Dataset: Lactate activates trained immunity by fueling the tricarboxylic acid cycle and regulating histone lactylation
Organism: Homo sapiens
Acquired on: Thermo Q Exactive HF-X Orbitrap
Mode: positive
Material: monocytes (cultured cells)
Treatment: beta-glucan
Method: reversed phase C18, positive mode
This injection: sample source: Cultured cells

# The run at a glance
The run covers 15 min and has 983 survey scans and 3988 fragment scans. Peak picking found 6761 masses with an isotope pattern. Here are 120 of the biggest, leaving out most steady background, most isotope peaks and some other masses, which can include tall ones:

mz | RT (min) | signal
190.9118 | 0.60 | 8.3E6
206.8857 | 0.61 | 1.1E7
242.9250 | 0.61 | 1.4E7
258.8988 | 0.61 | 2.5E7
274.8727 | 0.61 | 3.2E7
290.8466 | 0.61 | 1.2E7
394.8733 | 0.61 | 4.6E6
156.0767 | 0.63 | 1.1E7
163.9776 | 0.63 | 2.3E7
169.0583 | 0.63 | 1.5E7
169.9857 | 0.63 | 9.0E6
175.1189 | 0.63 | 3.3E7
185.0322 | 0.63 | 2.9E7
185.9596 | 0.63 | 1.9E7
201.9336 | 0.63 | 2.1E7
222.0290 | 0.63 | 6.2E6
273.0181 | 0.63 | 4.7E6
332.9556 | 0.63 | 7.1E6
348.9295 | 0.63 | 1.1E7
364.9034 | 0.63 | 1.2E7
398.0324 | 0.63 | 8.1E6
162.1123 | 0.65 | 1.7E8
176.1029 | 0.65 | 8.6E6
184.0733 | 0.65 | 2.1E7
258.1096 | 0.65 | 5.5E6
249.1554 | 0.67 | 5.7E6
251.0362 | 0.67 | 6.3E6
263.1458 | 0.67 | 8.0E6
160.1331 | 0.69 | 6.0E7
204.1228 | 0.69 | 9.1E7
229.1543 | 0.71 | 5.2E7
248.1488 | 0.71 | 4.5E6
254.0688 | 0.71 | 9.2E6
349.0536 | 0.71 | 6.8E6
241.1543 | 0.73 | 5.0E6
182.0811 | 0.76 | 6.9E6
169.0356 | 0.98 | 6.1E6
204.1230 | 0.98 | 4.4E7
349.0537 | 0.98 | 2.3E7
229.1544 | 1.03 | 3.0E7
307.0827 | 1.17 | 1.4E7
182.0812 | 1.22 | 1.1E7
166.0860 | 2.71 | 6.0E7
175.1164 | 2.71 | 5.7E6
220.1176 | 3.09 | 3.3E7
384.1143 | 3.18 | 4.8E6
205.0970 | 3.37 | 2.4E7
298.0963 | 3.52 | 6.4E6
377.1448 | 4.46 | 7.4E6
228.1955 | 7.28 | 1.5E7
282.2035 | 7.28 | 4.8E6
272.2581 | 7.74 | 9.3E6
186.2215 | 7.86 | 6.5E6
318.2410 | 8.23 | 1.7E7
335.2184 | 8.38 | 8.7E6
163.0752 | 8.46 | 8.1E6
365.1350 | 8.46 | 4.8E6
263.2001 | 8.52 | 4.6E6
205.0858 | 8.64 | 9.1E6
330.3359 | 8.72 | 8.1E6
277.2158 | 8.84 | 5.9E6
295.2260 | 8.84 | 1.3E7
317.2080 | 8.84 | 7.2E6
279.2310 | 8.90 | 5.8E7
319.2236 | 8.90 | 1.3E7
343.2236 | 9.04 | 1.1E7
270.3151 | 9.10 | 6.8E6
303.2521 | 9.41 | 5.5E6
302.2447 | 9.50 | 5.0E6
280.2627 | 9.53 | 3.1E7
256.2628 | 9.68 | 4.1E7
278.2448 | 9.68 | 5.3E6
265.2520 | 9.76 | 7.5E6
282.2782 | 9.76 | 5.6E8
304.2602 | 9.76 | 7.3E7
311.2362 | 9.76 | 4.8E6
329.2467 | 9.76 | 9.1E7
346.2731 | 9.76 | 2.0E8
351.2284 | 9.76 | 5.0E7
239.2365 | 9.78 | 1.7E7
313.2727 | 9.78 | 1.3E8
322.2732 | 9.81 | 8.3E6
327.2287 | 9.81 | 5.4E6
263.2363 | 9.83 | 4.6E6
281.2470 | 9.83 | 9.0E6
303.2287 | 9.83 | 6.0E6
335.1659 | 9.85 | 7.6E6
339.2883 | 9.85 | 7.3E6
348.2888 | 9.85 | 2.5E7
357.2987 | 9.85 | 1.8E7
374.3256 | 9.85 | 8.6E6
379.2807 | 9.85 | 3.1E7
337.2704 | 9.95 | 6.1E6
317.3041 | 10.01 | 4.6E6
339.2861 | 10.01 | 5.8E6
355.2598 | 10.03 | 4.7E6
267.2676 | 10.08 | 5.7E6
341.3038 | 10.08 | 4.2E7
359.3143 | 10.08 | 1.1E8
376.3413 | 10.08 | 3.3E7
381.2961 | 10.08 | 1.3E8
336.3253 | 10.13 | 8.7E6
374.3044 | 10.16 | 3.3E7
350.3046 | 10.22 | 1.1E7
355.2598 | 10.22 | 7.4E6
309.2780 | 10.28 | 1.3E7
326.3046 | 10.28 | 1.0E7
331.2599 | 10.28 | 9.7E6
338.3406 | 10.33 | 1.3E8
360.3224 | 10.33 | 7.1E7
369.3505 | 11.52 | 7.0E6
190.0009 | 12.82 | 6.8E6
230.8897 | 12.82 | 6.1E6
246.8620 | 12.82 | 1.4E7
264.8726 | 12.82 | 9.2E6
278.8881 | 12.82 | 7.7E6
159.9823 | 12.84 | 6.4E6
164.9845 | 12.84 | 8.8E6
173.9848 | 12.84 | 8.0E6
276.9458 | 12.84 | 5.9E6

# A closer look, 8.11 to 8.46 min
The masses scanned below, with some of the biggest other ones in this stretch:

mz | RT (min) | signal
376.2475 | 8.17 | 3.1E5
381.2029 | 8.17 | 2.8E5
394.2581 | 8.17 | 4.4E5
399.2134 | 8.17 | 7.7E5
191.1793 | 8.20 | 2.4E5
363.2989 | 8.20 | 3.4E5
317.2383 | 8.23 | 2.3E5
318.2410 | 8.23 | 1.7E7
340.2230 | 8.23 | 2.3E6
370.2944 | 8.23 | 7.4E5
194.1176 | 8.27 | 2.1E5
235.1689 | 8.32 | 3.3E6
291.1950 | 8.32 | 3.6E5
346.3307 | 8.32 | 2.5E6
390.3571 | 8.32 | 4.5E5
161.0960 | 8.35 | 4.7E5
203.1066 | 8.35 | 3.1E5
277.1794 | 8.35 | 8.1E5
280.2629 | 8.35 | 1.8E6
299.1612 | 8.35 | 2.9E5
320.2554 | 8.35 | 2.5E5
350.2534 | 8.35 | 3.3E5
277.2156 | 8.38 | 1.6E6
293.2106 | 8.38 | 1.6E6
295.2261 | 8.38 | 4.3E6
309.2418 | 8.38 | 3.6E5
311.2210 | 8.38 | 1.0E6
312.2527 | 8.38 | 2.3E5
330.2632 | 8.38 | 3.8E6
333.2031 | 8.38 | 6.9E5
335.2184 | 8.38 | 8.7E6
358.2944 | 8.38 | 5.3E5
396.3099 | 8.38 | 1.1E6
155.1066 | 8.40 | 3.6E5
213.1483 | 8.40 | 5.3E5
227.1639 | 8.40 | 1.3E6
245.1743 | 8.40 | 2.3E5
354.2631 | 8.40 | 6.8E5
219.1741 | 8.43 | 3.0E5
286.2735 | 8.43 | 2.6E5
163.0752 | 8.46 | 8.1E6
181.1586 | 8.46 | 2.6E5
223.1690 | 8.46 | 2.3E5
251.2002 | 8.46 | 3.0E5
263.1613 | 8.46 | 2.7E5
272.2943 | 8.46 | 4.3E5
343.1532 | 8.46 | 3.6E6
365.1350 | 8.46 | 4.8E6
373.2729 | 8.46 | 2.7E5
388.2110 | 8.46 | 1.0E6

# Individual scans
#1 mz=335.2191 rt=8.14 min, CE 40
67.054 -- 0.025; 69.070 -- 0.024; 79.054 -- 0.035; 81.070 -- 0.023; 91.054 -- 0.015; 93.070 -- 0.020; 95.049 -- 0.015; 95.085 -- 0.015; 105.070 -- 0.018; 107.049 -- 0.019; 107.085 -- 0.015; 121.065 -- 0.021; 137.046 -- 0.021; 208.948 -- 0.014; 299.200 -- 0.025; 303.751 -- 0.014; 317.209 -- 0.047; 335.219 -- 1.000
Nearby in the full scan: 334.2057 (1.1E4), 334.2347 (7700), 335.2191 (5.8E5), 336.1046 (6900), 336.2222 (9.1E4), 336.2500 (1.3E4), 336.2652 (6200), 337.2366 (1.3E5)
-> Best ion formula, uncertain: C18H32NaO4+. Confidence 0.52.
Assigned peaks: 335.219 C18H32NaO4+ (precursor) | 317.209 C18H30NaO3+ loss of H2O | 121.065 C8H9O+ | 107.085 C8H11+ | 107.049 C7H7O+ | 105.070 C8H9+ | 95.085 C7H11+ | 95.049 C6H7O+ | 93.070 C7H9+ | 91.054 C7H7+ | 81.070 C6H9+ | 79.054 C6H7+ | 69.070 C5H9+ | 67.054 C5H7+

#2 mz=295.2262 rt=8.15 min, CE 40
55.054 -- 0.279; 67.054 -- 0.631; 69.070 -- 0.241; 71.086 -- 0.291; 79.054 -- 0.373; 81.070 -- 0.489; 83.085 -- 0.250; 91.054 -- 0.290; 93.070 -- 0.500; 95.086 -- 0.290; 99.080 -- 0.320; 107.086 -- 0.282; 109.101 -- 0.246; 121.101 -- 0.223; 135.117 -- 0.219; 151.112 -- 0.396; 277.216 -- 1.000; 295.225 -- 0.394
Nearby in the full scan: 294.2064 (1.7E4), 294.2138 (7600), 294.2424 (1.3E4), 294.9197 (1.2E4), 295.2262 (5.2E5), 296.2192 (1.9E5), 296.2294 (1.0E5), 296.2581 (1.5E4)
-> C18H31O3+; most likely C18H30O3 as [M+H]+. No structure assigned. Confidence 0.97.
Assigned peaks: 295.225 C18H31O3+ (precursor) | 277.216 C18H29O2+ loss of H2O | 151.112 C10H15O+ | 135.117 C10H15+ | 121.101 C9H13+ | 109.101 C8H13+ | 107.086 C8H11+ | 99.080 C6H11O+ | 95.086 C7H11+ | 93.070 C7H9+ | 91.054 C7H7+ | 83.085 C6H11+ | 81.070 C6H9+ | 79.054 C6H7+ | 71.086 C5H11+ | 69.070 C5H9+ | 67.054 C5H7+ | 55.054 C4H7+

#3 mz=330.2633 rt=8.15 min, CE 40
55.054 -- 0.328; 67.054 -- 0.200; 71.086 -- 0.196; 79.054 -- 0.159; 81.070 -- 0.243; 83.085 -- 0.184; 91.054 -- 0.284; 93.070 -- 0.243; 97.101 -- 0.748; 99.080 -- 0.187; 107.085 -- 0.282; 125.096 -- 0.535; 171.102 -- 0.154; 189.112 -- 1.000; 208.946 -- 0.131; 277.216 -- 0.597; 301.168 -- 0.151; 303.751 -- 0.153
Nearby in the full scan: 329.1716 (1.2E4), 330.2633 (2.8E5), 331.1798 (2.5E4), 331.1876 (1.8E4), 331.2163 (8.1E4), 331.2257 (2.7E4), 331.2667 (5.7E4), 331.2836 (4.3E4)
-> C18H36NO4+; most likely C18H32O4 as [M+NH4]+. No structure assigned. Confidence 0.94.
Assigned peaks: 277.216 C18H29O2+ loss of 2 H2O + NH3 | 189.112 C9H17O4+ | 171.102 C9H15O3+ | 125.096 C8H13O+ | 107.085 C8H11+ | 99.080 C6H11O+ | 97.101 C7H13+ | 93.070 C7H9+ | 91.054 C7H7+ | 83.085 C6H11+ | 81.070 C6H9+ | 79.054 C6H7+ | 71.086 C5H11+ | 67.054 C5H7+ | 55.054 C4H7+

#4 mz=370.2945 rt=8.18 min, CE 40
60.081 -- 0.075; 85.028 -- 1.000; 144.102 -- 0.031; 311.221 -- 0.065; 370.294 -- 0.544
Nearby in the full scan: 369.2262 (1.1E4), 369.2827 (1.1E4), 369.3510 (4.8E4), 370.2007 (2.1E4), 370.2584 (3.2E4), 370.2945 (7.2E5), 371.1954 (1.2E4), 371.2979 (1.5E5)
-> Level 3: CAR 14:1 | C21H39NO4 | [M+H]+. Double-bond position and branching are not determined.
Assigned peaks: 370.294 C21H40NO4+ (precursor) | 311.221 C18H31O4+ loss of C3H9N | 85.028 C4H5O2+ | 60.081 C3H10N+

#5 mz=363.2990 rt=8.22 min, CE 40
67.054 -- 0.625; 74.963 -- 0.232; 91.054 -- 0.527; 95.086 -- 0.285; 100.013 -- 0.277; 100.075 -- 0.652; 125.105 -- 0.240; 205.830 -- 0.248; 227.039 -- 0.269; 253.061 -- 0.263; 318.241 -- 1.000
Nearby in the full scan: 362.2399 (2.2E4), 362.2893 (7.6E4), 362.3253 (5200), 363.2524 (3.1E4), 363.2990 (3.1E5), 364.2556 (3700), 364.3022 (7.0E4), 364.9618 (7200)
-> Losses from the precursor: C2H7N to 318.241. Low-mass fragments fit 95.086 C7H11+, 91.054 C7H7+, 67.054 C5H7+. Commonly read as 91.054 (benzyl or tropylium), though other structures fit. Ranked ion formulas (unconfirmed): C22H39N2O2+ 0.26. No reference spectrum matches.

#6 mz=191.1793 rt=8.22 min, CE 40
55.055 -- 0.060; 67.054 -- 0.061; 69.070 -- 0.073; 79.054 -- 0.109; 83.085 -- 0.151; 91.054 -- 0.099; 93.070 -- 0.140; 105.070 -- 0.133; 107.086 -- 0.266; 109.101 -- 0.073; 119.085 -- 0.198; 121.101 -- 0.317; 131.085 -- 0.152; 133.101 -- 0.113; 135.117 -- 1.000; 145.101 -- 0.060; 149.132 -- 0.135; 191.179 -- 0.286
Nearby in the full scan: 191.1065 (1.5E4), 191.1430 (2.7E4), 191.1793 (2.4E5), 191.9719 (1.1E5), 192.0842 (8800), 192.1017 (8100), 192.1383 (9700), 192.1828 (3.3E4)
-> Ion formula C14H23+; adduct and structure open. Confidence 1.00.
Assigned peaks: 191.179 C14H23+ (precursor) | 149.132 C11H17+ loss of C3H6 | 135.117 C10H15+ loss of C4H8 | 133.101 C10H13+ loss of C4H10 | 121.101 C9H13+ loss of C5H10 | 119.085 C9H11+ loss of C5H12 | 109.101 C8H13+ loss of C6H10 | 107.086 C8H11+ loss of C6H12 | 105.070 C8H9+ loss of C6H14 | 93.070 C7H9+ loss of C7H14 | 91.054 C7H7+ | 83.085 C6H11+ | 79.054 C6H7+ | 69.070 C5H9+ | 67.054 C5H7+ | 55.055 C4H7+

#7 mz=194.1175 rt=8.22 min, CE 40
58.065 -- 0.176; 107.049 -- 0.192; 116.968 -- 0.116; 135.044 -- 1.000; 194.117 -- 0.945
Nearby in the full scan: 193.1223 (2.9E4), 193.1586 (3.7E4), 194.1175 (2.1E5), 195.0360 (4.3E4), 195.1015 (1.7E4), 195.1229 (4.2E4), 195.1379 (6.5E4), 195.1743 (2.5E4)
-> [M]+ of C11H16NO2; best candidate, uncertain: (4-carboxyphenyl)methyl-trimethylazanium, C[N+](C)(C)Cc1ccc(C(=O)O)cc1. Confidence 0.56.
Candidates for C11H16NO2 [M]+, with the chance of each: (4-carboxyphenyl)methyl-trimethylazanium, C[N+](C)(C)Cc1ccc(C(=O)O)cc1 (56%) | (3-carboxyphenyl)methyl-trimethylazanium, C[N+](C)(C)Cc1cccc(C(=O)O)c1 (6%) | other (38%)
Assigned peaks: 194.117 C11H16NO2+ (precursor) | 135.044 C8H7O2+ loss of C3H9N | 107.049 C7H7O+ loss of C4H9NO | 58.065 C3H8N+

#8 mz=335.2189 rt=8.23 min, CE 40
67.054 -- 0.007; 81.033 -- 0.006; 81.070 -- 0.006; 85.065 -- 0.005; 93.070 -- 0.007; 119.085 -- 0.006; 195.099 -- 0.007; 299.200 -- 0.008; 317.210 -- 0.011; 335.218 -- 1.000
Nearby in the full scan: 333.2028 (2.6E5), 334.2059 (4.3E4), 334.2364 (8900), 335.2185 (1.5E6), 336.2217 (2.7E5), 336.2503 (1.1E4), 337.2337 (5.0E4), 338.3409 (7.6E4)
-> Elutes with scan 3, and together they fit one molecule, C18H32O4, as [M+NH4]+ there and [M+Na]+ here. The ion is then C18H32NaO4+.
Candidates for C18H32O4 [M+Na]+, with the chance of each: CCCCCC1OC1CC1OC1CCCCCCCC(=O)O (16%) | other (84%)
Assigned peaks: 335.218 C18H32NaO4+ (precursor) | 317.210 C18H30NaO3+ loss of H2O | 195.099 C9H16NaO3+ | 119.085 C9H11+ | 93.070 C7H9+ | 85.065 C5H9O+ | 81.070 C6H9+ | 81.033 C5H5O+ | 67.054 C5H7+

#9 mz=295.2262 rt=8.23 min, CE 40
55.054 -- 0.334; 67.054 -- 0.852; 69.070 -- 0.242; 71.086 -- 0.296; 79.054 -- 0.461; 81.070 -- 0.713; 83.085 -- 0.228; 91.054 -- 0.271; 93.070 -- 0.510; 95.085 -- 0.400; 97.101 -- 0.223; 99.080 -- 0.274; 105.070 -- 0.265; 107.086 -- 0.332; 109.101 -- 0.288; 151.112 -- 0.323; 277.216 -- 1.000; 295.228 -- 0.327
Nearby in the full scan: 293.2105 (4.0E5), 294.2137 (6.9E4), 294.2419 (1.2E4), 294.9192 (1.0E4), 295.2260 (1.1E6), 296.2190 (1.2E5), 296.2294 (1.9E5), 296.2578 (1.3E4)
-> Elutes with scan 3, and together they fit one molecule, C18H32O4, as [M+NH4]+ there and [M+H-H2O]+ here. The ion is then C18H31O3+.
Assigned peaks: 295.228 C18H31O3+ (precursor) | 277.216 C18H29O2+ loss of H2O | 151.112 C10H15O+ | 109.101 C8H13+ | 107.086 C8H11+ | 105.070 C8H9+ | 99.080 C6H11O+ | 97.101 C7H13+ | 95.085 C7H11+ | 93.070 C7H9+ | 91.054 C7H7+ | 83.085 C6H11+ | 81.070 C6H9+ | 79.054 C6H7+ | 71.086 C5H11+ | 69.070 C5H9+ | 67.054 C5H7+ | 55.054 C4H7+

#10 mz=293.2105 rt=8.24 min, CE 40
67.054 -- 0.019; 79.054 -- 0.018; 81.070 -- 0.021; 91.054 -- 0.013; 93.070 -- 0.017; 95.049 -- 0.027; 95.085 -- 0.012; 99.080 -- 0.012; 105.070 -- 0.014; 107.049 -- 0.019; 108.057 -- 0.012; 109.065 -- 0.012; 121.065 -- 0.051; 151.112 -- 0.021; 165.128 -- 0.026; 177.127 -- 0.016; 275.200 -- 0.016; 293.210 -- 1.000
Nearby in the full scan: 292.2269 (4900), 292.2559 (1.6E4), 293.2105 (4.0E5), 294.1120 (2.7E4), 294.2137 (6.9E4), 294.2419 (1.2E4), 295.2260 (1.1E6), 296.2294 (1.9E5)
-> Ion formula C18H29O3+; adduct and structure open. Confidence 1.00.
Assigned peaks: 293.210 C18H29O3+ (precursor) | 275.200 C18H27O2+ loss of H2O | 177.127 C12H17O+ | 165.128 C11H17O+ | 151.112 C10H15O+ | 121.065 C8H9O+ | 109.065 C7H9O+ | 108.057 C7H8O+• | 107.049 C7H7O+ | 105.070 C8H9+ | 99.080 C6H11O+ | 95.085 C7H11+ | 95.049 C6H7O+ | 93.070 C7H9+ | 91.054 C7H7+ | 81.070 C6H9+ | 79.054 C6H7+ | 67.054 C5H7+

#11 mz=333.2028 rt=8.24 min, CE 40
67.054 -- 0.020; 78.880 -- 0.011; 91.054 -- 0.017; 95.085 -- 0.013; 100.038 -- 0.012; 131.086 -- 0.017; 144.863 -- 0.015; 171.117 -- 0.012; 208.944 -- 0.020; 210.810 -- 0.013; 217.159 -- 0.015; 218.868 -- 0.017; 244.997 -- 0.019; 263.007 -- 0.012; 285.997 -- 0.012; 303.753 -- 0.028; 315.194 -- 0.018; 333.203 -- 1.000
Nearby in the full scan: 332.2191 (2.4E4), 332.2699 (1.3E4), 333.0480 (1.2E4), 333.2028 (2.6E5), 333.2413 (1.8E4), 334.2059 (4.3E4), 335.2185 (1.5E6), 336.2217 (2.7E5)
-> Ion formula C18H30NaO4+; adduct and structure open. Another ion of the same compound would help confirm this.

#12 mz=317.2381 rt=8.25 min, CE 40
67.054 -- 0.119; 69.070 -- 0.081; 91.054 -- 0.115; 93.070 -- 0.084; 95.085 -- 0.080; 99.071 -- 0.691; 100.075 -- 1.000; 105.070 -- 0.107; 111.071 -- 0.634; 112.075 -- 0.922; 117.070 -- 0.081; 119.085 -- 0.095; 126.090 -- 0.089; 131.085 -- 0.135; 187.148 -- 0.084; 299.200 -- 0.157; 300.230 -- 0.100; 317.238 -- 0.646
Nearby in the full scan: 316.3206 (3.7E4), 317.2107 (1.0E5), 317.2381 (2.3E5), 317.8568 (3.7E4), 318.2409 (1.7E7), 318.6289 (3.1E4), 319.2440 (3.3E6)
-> Low-mass fragments fit 117.070 C9H9+, 105.070 C8H9+, 95.085 C7H11+, 93.070 C7H9+, 91.054 C7H7+, 69.070 C5H9+, 67.054 C5H7+. No formula scored well. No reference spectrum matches.

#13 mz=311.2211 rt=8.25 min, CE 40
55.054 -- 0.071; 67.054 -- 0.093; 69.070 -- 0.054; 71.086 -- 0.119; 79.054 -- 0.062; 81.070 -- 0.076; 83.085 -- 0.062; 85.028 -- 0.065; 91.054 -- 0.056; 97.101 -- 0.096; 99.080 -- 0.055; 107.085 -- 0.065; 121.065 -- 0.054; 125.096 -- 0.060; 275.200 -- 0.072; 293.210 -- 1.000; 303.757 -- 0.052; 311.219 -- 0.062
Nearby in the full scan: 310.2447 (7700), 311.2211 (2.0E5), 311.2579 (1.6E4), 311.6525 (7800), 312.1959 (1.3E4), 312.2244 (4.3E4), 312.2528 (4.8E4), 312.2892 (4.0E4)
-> Ion formula C18H31O4+; adduct and structure open. Confidence 1.00.
Assigned peaks: 311.219 C18H31O4+ (precursor) | 293.210 C18H29O3+ loss of H2O | 275.200 C18H27O2+ loss of 2 H2O | 125.096 C8H13O+ | 121.065 C8H9O+ | 107.085 C8H11+ | 99.080 C6H11O+ | 97.101 C7H13+ | 91.054 C7H7+ | 85.028 C4H5O2+ | 83.085 C6H11+ | 81.070 C6H9+ | 79.054 C6H7+ | 71.086 C5H11+ | 69.070 C5H9+ | 67.054 C5H7+ | 55.054 C4H7+

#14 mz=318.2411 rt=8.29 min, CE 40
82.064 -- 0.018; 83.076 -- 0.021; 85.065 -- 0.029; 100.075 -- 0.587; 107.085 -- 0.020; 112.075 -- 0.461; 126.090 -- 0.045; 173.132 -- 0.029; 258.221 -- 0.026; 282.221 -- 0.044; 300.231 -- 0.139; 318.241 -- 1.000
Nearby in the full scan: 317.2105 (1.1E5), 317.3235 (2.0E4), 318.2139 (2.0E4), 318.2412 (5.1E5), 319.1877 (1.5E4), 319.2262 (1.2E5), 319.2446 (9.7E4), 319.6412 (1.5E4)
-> Best ion formula, uncertain: C20H32NO2+. Another ion of the same compound would help confirm this. Confidence 0.50.
Assigned peaks: 318.241 C20H32NO2+ (precursor) | 300.231 C20H30NO+ loss of H2O | 282.221 C20H28N+ loss of 2 H2O | 258.221 C18H28N+ loss of C2H4O2 | 173.132 C13H17+ | 126.090 C7H12NO+ | 112.075 C6H10NO+ | 100.075 C5H10NO+ | 85.065 C5H9O+

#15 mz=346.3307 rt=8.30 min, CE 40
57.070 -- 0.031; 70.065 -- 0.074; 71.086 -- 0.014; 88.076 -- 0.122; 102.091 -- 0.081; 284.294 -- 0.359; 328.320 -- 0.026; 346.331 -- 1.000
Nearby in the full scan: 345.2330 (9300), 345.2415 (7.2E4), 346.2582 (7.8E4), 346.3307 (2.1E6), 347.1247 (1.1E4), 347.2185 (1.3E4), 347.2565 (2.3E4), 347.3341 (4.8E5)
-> [M+H]+ of C20H43NO3; a weak lead is 2-[2-(2-hydroxyethoxy)ethyl-tetradecylamino]ethanol, CCCCCCCCCCCCCCN(CCO)CCOCCO or something close to it. Confidence 0.54.
Assigned peaks: 346.331 C20H44NO3+ (precursor) | 328.320 C20H42NO2+ loss of H2O | 284.294 C18H38NO+ loss of C2H6O2 | 102.091 C5H12NO+ | 88.076 C4H10NO+ | 70.065 C4H8N+ | 57.070 C4H9+

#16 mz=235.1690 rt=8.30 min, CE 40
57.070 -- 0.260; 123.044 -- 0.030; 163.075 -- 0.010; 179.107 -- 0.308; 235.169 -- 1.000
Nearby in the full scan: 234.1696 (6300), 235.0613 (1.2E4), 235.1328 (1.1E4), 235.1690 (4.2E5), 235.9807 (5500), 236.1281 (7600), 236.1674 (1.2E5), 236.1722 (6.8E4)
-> Ion formula C15H23O2+; adduct and structure open. Confidence 1.00.
Assigned peaks: 235.169 C15H23O2+ (precursor) | 179.107 C11H15O2+ loss of C4H8 | 123.044 C7H7O2+ | 57.070 C4H9+

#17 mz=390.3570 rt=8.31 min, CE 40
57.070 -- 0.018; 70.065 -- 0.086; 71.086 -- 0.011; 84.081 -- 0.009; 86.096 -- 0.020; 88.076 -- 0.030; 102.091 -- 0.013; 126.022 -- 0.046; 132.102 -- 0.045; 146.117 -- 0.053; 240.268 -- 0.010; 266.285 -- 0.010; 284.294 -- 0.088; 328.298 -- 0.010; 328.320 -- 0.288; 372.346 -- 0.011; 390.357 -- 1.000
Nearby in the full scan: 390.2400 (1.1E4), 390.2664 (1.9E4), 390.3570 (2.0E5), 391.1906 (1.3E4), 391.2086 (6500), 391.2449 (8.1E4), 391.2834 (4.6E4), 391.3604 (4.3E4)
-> Ion formula C22H48NO4+; adduct and structure open. Confidence 0.94. Likely class: Organonitrogen compounds.
Assigned peaks: 390.357 C22H48NO4+ (precursor) | 328.320 C20H42NO2+ loss of C2H6O2 | 284.294 C18H38NO+ | 146.117 C7H16NO2+ | 132.102 C6H14NO2+ | 102.091 C5H12NO+ | 88.076 C4H10NO+ | 86.096 C5H12N+ | 70.065 C4H8N+ | 57.070 C4H9+

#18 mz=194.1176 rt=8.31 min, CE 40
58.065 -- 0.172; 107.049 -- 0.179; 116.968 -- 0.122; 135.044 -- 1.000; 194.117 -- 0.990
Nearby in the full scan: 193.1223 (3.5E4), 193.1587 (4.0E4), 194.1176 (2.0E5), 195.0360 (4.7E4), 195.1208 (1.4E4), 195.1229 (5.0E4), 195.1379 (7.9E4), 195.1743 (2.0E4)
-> [M]+ of C11H16NO2; best candidate, uncertain: (4-carboxyphenyl)methyl-trimethylazanium, C[N+](C)(C)Cc1ccc(C(=O)O)cc1. Confidence 0.55.
Candidates for C11H16NO2 [M]+, with the chance of each: (4-carboxyphenyl)methyl-trimethylazanium, C[N+](C)(C)Cc1ccc(C(=O)O)cc1 (55%) | (3-carboxyphenyl)methyl-trimethylazanium, C[N+](C)(C)Cc1cccc(C(=O)O)c1 (6%) | other (39%)
Assigned peaks: 194.117 C11H16NO2+ (precursor) | 135.044 C8H7O2+ loss of C3H9N | 107.049 C7H7O+ loss of C4H9NO | 58.065 C3H8N+

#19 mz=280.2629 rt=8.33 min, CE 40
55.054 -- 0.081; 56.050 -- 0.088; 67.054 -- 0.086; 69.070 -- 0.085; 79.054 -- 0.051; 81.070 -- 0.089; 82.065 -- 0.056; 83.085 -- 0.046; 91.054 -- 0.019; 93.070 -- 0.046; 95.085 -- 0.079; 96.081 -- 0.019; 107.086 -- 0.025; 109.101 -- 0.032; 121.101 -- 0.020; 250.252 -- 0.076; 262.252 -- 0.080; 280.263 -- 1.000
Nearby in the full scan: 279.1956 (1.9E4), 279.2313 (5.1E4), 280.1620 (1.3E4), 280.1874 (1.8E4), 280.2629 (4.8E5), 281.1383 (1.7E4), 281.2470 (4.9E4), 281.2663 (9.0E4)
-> Ion formula C18H34NO+; adduct and structure open. Confidence 0.99.
Assigned peaks: 280.263 C18H34NO+ (precursor) | 262.252 C18H32N+ loss of H2O | 250.252 C17H32N+ loss of CH2O | 121.101 C9H13+ | 109.101 C8H13+ | 107.086 C8H11+ | 96.081 C6H10N+ | 95.085 C7H11+ | 93.070 C7H9+ | 91.054 C7H7+ | 83.085 C6H11+ | 82.065 C5H8N+ | 81.070 C6H9+ | 79.054 C6H7+ | 69.070 C5H9+ | 67.054 C5H7+ | 56.050 C3H6N+ | 55.054 C4H7+

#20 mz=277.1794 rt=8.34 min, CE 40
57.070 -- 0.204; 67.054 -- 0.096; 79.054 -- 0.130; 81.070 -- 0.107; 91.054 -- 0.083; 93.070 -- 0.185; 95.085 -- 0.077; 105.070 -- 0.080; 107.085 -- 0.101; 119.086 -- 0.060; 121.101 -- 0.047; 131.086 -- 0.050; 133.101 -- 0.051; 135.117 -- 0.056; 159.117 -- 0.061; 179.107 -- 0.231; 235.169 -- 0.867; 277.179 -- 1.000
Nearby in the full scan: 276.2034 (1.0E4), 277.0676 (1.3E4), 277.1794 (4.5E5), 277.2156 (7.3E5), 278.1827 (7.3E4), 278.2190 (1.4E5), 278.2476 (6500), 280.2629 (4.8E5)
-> Ion formula C17H25O3+; adduct and structure open. Confidence 1.00.
Assigned peaks: 277.179 C17H25O3+ (precursor) | 235.169 C15H23O2+ loss of C2H2O | 179.107 C11H15O2+ loss of C6H10O | 159.117 C12H15+ | 135.117 C10H15+ | 133.101 C10H13+ | 131.086 C10H11+ | 121.101 C9H13+ | 119.086 C9H11+ | 107.085 C8H11+ | 105.070 C8H9+ | 95.085 C7H11+ | 93.070 C7H9+ | 91.054 C7H7+ | 81.070 C6H9+ | 79.054 C6H7+ | 67.054 C5H7+ | 57.070 C4H9+

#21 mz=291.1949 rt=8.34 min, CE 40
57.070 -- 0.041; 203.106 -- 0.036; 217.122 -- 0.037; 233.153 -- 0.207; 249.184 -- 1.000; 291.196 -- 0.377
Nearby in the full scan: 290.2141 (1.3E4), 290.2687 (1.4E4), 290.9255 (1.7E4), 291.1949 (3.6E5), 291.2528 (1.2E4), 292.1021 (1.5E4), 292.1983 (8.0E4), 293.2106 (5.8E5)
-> Ion formula C18H27O3+; adduct and structure open. Confidence 1.00.
Assigned peaks: 291.196 C18H27O3+ (precursor) | 249.184 C16H25O2+ loss of C2H2O | 233.153 C15H21O2+ loss of C3H6O | 57.070 C4H9+

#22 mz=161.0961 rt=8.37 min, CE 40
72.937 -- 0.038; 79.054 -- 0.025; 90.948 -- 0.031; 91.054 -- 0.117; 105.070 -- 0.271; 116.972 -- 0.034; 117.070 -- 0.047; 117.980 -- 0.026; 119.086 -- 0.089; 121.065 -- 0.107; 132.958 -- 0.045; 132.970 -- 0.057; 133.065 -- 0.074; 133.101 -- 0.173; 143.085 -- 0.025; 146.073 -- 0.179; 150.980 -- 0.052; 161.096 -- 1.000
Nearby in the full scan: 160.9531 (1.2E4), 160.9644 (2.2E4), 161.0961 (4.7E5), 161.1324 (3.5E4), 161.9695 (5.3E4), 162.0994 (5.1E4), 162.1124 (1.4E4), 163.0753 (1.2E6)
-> Ion formula C11H13O+; adduct and structure open. Confidence 1.00.
Assigned peaks: 161.096 C11H13O+ (precursor) | 146.073 C10H10O+• | 143.085 C11H11+ loss of H2O | 133.101 C10H13+ loss of CO | 133.065 C9H9O+ loss of C2H4 | 121.065 C8H9O+ loss of C3H4 | 119.086 C9H11+ loss of C2H2O | 117.070 C9H9+ loss of C2H4O | 105.070 C8H9+ loss of C3H4O | 91.054 C7H7+ loss of C4H6O | 79.054 C6H7+ loss of C5H6O

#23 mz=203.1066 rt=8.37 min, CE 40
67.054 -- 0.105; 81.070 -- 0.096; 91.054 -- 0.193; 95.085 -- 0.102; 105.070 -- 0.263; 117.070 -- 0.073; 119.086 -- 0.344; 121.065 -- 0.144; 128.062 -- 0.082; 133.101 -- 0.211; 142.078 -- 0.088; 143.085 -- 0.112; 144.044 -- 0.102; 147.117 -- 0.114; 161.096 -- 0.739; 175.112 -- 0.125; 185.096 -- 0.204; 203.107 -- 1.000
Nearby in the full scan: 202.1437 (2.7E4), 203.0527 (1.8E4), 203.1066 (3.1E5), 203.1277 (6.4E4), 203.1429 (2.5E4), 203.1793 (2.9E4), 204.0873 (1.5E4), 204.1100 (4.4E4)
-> Ion formula C13H15O2+; adduct and structure open. Confidence 1.00.
Assigned peaks: 203.107 C13H15O2+ (precursor) | 185.096 C13H13O+ loss of H2O | 175.112 C12H15O+ loss of CO | 161.096 C11H13O+ loss of C2H2O | 147.117 C11H15+ loss of C2O2 | 143.085 C11H11+ loss of C2H4O2 | 142.078 C11H10+• | 133.101 C10H13+ loss of C3H2O2 | 128.062 C10H8+• | 121.065 C8H9O+ loss of C5H6O | 119.086 C9H11+ loss of C4H4O2 | 117.070 C9H9+ loss of C4H6O2 | 105.070 C8H9+ loss of C5H6O2 | 95.085 C7H11+ | 91.054 C7H7+ | 81.070 C6H9+ | 67.054 C5H7+

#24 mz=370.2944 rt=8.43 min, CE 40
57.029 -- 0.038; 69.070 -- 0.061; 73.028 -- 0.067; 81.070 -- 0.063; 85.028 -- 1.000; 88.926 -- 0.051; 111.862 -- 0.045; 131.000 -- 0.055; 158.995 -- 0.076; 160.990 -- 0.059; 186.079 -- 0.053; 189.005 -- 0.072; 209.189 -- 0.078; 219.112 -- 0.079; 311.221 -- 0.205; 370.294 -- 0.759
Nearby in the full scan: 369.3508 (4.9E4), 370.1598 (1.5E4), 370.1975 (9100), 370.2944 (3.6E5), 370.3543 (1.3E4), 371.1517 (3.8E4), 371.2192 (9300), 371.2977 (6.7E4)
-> Ion formula C21H40NO4+; adduct and structure open. Confidence 0.99.
Assigned peaks: 370.294 C21H40NO4+ (precursor) | 311.221 C18H31O4+ loss of C3H9N | 209.189 C14H25O+ | 85.028 C4H5O2+ | 81.070 C6H9+ | 73.028 C3H5O2+ | 69.070 C5H9+

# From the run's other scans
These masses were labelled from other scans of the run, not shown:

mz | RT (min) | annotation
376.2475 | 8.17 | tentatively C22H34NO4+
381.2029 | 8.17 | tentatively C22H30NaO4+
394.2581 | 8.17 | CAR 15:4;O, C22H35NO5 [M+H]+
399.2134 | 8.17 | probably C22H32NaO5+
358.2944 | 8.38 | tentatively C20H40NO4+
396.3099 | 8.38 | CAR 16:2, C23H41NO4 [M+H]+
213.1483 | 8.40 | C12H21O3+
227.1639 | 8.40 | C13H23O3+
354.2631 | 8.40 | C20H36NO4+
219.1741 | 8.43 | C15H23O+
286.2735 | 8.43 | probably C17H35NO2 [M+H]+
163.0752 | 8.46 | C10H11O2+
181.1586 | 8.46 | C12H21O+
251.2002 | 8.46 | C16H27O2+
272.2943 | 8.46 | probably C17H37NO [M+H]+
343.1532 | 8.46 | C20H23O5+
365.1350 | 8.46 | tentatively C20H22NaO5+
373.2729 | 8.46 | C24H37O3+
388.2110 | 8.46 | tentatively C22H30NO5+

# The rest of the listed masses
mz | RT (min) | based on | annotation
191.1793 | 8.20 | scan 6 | C14H23+
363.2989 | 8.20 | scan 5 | unknown
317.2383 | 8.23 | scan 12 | unknown
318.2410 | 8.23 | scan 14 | tentatively C20H32NO2+
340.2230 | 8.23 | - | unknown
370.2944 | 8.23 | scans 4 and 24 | CAR 14:1, C21H39NO4 [M+H]+
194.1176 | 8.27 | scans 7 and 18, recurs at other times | tentatively (4-carboxyphenyl)methyl-trimethylazanium, C11H16NO2 [M]+, usually a lab contaminant (perhaps background, or a peak's tail)
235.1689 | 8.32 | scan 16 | C15H23O2+
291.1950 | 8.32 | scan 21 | C18H27O3+
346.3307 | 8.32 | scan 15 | tentatively 2-[2-(2-hydroxyethoxy)ethyl-tetradecylamino]ethanol or an isomer, C20H43NO3 [M+H]+, usually a lab contaminant
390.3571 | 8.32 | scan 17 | C22H48NO4+
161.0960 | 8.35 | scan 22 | C11H13O+
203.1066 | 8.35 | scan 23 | C13H15O2+
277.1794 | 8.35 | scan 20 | C17H25O3+
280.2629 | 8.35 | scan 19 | C18H34NO+
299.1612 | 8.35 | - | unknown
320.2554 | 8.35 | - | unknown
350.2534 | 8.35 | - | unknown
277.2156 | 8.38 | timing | probably [M+H-H2O]+ of the molecule that gives 295.2261 (C18H30O3)
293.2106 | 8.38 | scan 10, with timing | probably [M+H-H2O]+ of the molecule that gives 311.2210 (C18H30O4)
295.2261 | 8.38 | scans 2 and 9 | probably C18H30O3 [M+H]+
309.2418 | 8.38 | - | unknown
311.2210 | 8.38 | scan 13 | C18H31O4+, which with 333.2031 and 293.2106 fits [M+H]+ of C18H30O4
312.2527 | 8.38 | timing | probably [M+NH4]+ of the molecule that gives 295.2261 (C18H30O3)
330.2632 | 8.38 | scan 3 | probably C18H32O4 [M+NH4]+
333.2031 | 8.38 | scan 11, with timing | probably [M+Na]+ of the molecule that gives 311.2210 (C18H30O4)
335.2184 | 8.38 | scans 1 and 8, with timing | probably [M+Na]+ of the molecule that gives 330.2632 (C18H32O4)
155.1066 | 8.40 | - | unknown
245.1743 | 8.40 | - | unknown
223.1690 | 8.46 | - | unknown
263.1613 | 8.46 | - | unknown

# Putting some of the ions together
- At 8.38 min, 3 masses probably come from one molecule, C18H30O3: 295.2261 [M+H]+, 312.2527 [M+NH4]+ and 277.2156 [M+H-H2O]+.
- At 8.38 min, 2 masses probably come from one molecule, C18H32O4: 330.2632 [M+NH4]+ and 335.2184 [M+Na]+.
- At 8.38 min, 3 masses probably come from one molecule, C18H30O4: 311.2210 [M+H]+, 333.2031 [M+Na]+ and 293.2106 [M+H-H2O]+.